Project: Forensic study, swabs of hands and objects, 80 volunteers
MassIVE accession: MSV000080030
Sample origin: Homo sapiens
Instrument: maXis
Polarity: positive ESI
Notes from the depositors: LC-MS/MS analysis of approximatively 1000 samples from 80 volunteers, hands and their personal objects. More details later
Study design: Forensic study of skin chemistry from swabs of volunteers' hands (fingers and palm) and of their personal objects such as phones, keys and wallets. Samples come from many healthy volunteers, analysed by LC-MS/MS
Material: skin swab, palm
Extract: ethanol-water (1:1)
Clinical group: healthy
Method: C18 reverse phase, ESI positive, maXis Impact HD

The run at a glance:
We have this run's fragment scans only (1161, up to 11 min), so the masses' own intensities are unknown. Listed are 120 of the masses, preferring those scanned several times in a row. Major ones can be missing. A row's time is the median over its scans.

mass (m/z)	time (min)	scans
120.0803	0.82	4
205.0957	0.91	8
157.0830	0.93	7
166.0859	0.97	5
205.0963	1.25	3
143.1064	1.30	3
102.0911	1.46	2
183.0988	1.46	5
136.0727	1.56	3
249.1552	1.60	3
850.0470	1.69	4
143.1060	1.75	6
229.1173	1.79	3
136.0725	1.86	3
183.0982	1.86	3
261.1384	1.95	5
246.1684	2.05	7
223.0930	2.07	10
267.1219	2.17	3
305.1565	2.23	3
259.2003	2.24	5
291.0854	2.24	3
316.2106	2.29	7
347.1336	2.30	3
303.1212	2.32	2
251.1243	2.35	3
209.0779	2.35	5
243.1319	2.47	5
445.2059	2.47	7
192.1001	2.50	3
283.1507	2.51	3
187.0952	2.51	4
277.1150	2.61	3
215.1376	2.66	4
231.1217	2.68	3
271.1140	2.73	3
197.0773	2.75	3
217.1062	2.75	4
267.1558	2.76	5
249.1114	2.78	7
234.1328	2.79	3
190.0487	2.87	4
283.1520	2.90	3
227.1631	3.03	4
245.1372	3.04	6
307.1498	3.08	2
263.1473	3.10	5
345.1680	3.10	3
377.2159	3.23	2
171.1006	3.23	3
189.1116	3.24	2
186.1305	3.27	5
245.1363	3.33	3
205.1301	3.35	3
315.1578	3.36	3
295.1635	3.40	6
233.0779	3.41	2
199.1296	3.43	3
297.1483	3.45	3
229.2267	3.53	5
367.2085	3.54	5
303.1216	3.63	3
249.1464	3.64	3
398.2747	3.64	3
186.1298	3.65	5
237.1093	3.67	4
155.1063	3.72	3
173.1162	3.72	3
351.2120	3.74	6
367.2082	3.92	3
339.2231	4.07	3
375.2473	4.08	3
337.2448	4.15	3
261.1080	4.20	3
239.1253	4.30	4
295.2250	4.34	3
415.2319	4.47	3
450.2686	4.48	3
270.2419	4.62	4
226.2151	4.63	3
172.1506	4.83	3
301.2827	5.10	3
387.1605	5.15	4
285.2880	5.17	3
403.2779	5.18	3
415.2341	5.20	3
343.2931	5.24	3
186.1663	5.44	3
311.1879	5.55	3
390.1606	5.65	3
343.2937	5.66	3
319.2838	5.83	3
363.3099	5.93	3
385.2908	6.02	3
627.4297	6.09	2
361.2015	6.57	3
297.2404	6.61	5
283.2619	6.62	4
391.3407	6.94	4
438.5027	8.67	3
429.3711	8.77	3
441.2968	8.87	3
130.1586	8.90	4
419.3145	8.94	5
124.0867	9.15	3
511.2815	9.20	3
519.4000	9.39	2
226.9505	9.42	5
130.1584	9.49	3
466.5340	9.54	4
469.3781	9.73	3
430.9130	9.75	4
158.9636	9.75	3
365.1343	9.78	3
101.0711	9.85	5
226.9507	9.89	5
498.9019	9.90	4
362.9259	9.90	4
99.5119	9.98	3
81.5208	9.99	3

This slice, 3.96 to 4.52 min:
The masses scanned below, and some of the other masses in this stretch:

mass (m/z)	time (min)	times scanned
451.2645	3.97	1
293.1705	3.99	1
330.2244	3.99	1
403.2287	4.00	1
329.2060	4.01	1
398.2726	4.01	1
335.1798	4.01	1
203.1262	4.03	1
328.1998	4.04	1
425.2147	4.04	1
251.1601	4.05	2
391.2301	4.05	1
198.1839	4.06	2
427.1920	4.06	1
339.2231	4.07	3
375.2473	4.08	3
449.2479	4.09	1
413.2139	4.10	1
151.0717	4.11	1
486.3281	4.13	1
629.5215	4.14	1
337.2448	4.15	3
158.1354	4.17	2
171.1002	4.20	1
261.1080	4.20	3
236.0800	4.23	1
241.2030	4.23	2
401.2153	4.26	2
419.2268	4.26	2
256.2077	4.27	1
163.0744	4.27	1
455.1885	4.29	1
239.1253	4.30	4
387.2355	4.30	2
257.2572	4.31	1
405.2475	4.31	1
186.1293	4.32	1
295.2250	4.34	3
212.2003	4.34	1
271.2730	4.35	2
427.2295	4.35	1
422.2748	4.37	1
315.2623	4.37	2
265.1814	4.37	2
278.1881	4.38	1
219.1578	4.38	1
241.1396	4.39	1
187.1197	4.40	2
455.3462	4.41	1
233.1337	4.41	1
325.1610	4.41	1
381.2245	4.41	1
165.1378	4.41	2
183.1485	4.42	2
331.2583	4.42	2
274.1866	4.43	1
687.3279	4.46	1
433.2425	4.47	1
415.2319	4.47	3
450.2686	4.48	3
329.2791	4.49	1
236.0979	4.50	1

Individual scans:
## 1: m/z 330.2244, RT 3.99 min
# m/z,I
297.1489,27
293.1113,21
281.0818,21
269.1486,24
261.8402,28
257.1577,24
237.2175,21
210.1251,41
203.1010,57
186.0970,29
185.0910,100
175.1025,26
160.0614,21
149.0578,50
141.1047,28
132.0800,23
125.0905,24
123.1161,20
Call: Best ion formula, uncertain: C17H32NO5+. A better scan would help confirm this. Much of the strong signal is not assigned to this ion.

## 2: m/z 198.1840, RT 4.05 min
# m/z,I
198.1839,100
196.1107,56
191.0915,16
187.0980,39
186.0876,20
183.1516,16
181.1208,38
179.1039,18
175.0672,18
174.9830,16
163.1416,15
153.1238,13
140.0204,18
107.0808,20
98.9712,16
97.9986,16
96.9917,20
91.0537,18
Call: Best ion formula, uncertain: C12H24NO+. A better scan would help confirm this. Much of the strong signal is not assigned to this ion.

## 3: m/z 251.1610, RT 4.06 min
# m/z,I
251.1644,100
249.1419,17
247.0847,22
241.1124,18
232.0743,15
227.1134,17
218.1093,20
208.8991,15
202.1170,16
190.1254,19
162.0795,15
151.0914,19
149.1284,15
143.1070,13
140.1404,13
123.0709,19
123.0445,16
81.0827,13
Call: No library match. No confident formula. Fragments with one fitting formula: 143.1070 C8H15O2+.

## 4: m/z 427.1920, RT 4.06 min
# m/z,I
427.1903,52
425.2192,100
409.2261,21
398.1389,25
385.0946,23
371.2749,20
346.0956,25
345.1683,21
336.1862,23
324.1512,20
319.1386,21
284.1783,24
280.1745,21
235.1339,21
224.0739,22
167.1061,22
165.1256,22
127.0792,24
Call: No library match. No confident formula.

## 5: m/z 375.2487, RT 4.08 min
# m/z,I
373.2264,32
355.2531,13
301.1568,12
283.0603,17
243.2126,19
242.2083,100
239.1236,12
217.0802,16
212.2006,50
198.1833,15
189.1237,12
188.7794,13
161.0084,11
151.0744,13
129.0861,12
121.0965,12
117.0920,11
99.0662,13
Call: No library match. No confident formula. Fragments with one fitting formula: 121.0965 C4H13N2O2+.

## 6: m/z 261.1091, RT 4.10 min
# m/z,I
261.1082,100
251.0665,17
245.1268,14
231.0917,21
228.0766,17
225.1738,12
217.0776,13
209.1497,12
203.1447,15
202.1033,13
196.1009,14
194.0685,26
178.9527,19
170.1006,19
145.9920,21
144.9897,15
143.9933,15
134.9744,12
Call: Best ion formula, uncertain: C13H18NaO4+. This ion alone may not settle the call. Much of the strong signal is not assigned to this ion.

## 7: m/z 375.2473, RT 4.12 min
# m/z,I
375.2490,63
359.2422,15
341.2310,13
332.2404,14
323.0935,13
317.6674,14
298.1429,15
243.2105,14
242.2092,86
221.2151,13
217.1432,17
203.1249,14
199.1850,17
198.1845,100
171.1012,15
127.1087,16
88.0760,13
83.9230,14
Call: Best ion formula, uncertain: C18H35N2O6+.

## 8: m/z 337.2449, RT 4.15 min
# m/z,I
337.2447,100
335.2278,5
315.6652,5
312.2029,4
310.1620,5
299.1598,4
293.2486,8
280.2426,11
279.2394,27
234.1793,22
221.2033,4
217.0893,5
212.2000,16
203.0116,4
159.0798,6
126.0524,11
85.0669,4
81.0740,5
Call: The ion is C17H34N2NaO3+. This ion alone may not settle the call.

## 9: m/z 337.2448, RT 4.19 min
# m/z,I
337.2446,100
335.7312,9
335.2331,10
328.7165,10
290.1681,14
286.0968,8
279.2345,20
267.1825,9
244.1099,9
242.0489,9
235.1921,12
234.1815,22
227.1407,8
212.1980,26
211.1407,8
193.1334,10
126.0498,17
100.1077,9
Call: Best ion formula, uncertain: C17H34N2NaO3+. This ion alone may not settle the call.

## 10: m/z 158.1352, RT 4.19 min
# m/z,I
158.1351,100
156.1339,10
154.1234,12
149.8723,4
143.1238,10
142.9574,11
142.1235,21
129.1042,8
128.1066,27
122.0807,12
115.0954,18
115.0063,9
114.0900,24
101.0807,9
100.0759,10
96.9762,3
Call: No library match. No confident formula.

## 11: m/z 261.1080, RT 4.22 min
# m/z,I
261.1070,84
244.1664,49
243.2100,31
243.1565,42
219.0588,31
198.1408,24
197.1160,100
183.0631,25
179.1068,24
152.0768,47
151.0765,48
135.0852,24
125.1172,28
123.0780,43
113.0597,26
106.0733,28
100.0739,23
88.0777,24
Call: Best ion formula, uncertain: C13H18NaO4+. This ion alone may not settle the call. Much of the strong signal is not assigned to this ion.

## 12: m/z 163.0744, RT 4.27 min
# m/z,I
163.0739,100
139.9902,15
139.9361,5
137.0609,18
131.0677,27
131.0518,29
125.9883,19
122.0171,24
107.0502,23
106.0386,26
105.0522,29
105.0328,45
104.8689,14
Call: Ion C10H11O2+, likely [M+H]+ of C10H10O2; structure open.

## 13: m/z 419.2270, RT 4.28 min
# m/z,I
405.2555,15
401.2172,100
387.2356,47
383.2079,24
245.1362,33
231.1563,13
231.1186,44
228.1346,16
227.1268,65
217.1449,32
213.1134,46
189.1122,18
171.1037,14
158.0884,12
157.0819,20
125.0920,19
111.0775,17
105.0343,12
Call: Best ion formula, uncertain: C20H35O9+. A better scan would help confirm this.

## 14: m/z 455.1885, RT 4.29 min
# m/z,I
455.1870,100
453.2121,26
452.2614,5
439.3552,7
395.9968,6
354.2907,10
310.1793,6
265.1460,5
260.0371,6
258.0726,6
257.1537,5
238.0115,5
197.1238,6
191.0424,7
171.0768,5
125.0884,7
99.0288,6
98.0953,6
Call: Best ion formula, uncertain: C20H32NaO10+. This ion alone may not settle the call.

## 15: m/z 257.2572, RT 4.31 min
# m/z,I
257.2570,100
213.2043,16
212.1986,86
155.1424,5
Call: Best ion formula, uncertain: C15H33N2O+. A better scan would help confirm this. Much of the strong signal is not assigned to this ion.

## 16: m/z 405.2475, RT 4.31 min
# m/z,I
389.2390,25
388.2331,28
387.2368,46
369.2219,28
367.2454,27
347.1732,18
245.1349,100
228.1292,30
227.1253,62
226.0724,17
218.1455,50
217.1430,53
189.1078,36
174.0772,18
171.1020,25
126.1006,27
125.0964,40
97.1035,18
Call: The ion is C20H37O8+. A better scan would help confirm this. Much of the strong signal is not assigned to this ion.

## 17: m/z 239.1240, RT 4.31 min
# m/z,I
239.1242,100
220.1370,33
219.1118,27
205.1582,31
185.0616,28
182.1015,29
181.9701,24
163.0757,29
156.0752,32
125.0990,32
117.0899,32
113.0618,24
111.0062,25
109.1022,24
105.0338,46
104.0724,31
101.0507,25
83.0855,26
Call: Best ion formula, uncertain: C11H20NaO4+. This ion alone may not settle the call. Much of the strong signal is not assigned to this ion.

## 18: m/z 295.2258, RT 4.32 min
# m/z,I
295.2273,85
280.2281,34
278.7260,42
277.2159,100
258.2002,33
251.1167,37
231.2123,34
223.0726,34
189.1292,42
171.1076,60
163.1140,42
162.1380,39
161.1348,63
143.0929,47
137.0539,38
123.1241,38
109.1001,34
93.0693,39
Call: The ion is C18H31O3+. Much of the strong signal is not assigned to this ion.

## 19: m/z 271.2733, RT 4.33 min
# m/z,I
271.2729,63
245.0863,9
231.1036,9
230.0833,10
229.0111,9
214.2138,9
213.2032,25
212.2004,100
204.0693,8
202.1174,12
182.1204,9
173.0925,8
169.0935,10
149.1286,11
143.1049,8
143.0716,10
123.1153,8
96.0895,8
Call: [M+H]+ of C16H34N2O; a weak lead is putrescine-C12:0, CCCCCCCCCCCC(=O)NCCCCN or something close to it.
Peaks: 123.1153: C9H15+; 212.2004: C13H26NO+ (loss of C3H9N); 271.2729: C16H35N2O+ (precursor)

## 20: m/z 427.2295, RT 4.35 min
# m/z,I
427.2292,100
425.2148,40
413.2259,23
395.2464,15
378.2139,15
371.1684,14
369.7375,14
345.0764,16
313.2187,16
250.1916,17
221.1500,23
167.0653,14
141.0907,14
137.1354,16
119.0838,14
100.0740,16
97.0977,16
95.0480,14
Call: The ion is C20H36NaO8+. This ion alone may not settle the call.

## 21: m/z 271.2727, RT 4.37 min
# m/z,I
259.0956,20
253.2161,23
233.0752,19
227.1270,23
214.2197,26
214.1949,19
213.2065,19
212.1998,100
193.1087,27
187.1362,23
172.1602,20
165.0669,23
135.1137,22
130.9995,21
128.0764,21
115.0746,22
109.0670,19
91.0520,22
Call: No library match. No confident formula. Mass differences fit C3H9N to 212.1998.

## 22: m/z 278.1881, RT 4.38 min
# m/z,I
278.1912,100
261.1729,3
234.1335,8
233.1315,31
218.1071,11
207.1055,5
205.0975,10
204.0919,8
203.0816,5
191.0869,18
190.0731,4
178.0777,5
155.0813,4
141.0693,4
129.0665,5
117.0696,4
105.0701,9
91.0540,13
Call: The ion is C20H24N+.
Peaks: 91.0540: C7H7+; 105.0701: C8H9+; 117.0696: C9H9+; 141.0693: C11H9+; 178.0777: C14H10+•; 204.0919: C16H12+•; 218.1071: C17H14+•; 233.1315: C18H17+ (loss of C2H7N); 278.1912: C20H24N+ (precursor)
Structure candidates for C20H23N [M+H]+, most likely first: 0.06 Amitriptyline, CN(C)CCC=C1c2ccccc2CCc2ccccc21; 0.03 Maprotiline, CNCCCC12CCC(c3ccccc31)c1ccccc12; 0.03 CN(C)CCCC1c2ccccc2C=Cc2ccccc21; 0.88 none of these

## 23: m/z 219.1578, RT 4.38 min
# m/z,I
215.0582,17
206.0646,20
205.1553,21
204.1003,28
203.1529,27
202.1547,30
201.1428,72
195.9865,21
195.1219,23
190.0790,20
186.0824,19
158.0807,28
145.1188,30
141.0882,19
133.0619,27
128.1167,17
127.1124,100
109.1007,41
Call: Tentatively the lipid MG 8:0 (C11H22O4, [M+H]+). Much of the strong signal is not assigned to this ion.

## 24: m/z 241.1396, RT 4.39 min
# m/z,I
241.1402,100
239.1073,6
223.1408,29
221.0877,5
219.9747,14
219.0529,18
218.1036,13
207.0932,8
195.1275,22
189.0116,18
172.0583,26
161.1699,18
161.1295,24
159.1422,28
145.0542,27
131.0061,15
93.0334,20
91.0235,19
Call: Comes out with scan 23, and together they fit one molecule, C11H22O4, as [M+H]+ there and [M+Na]+ here. The ion is then C11H22NaO4+.

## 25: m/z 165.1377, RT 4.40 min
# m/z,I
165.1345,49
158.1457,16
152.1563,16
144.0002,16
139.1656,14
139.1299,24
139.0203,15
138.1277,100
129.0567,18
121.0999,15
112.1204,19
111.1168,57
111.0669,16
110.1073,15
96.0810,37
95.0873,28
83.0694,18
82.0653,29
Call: Ion C10H17N2+, likely [M+H]+ of C10H16N2; structure open.

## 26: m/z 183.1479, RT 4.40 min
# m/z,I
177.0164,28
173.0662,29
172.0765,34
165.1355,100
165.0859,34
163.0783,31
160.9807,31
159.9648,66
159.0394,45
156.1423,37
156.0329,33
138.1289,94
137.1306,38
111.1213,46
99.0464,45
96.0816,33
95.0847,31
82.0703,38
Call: Best ion formula, uncertain: C10H19N2O+. A better scan would help confirm this. Much of the strong signal is not assigned to this ion.

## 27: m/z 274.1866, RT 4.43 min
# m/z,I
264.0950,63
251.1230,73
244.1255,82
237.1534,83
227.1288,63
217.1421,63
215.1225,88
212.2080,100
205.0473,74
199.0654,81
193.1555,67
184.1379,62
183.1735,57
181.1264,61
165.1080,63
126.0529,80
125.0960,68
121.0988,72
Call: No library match. No confident formula.

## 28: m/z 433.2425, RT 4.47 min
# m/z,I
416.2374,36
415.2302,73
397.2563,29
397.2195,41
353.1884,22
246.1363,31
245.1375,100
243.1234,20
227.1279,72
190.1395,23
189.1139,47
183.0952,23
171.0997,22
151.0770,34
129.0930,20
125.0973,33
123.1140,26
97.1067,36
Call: Best ion formula, uncertain: C21H37O9+.

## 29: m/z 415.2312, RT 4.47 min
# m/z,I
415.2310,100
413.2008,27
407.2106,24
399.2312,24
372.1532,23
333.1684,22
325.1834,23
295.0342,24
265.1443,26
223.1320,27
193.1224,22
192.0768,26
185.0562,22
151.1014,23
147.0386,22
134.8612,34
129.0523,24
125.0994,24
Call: Best ion formula, uncertain: C21H35O8+. This ion alone may not settle the call. Much of the strong signal is not assigned to this ion.

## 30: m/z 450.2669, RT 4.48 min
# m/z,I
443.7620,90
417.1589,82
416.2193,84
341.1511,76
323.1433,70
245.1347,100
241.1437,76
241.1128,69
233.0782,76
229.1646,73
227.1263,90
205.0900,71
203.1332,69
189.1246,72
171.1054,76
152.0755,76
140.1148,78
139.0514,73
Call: Best ion formula, uncertain: C21H40NO9+. A better scan would help confirm this. Much of the strong signal is not assigned to this ion.

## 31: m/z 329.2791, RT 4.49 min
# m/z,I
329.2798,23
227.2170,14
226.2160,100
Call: The ion is C18H37N2O3+.
Peaks: 226.2160: C14H28NO+; 329.2798: C18H37N2O3+ (precursor)

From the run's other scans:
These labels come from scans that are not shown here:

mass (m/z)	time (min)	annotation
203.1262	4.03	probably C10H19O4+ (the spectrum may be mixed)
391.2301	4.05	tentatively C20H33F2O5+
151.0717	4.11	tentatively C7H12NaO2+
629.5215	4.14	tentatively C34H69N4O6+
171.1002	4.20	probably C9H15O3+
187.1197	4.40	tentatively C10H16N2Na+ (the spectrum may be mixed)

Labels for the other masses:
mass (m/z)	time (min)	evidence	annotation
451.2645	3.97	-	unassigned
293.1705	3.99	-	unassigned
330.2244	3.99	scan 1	tentatively C17H32NO5+ (the spectrum may be mixed)
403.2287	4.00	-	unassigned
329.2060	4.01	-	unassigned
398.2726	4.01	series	likely a PEG-type polymer or detergent, in a series 44.026 Da apart in neutral mass
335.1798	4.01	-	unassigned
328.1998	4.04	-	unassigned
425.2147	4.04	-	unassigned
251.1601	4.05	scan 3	unassigned
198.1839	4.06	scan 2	tentatively C12H24NO+ (the spectrum may be mixed)
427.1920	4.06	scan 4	unassigned
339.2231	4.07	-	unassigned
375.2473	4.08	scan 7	tentatively C18H35N2O6+
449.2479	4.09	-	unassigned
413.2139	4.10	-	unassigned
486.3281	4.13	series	likely a PEG-type polymer or detergent, in a series 44.026 Da apart in neutral mass
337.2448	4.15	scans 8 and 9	probably C17H34N2NaO3+
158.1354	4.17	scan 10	unassigned
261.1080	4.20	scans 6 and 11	tentatively C13H18NaO4+ (the spectrum may be mixed)
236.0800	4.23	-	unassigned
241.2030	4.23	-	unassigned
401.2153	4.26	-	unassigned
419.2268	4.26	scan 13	tentatively C20H35O9+
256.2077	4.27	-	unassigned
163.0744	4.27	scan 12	probably C10H10O2 [M+H]+
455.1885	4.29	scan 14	tentatively C20H32NaO10+
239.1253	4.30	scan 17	tentatively C11H20NaO4+ (the spectrum may be mixed)
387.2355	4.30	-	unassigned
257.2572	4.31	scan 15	tentatively C15H33N2O+ (the spectrum may be mixed)
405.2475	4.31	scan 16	probably C20H37O8+ (the spectrum may be mixed)
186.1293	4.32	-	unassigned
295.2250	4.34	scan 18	probably C18H31O3+ (the spectrum may be mixed)
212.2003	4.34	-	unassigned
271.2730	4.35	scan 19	tentatively putrescine-C12:0 or an isomer, C16H34N2O [M+H]+
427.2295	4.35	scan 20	probably C20H36NaO8+
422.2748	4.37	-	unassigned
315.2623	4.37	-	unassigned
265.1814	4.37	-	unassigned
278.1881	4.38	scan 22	C20H24N+
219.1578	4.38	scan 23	tentatively MG 8:0, C11H22O4 [M+H]+ (the spectrum may be mixed)
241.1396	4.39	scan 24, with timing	probably [M+Na]+ of the molecule that gives 219.1578 (tentatively MG 8:0)
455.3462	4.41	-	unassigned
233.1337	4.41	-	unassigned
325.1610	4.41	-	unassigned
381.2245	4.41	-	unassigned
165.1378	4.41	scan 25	probably C10H16N2 [M+H]+
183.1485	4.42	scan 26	tentatively C10H19N2O+ (the spectrum may be mixed)
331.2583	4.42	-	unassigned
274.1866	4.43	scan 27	unassigned
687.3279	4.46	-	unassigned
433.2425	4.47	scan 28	tentatively C21H37O9+
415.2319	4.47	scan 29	tentatively C21H35O8+ (the spectrum may be mixed)
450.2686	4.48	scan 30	tentatively C21H40NO9+ (the spectrum may be mixed)
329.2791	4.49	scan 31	C18H37N2O3+
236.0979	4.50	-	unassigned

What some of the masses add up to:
- At 4.38 min, 2 masses probably come from one molecule, tentatively MG 8:0 (C11H22O4): 219.1578 [M+H]+ and 241.1396 [M+Na]+.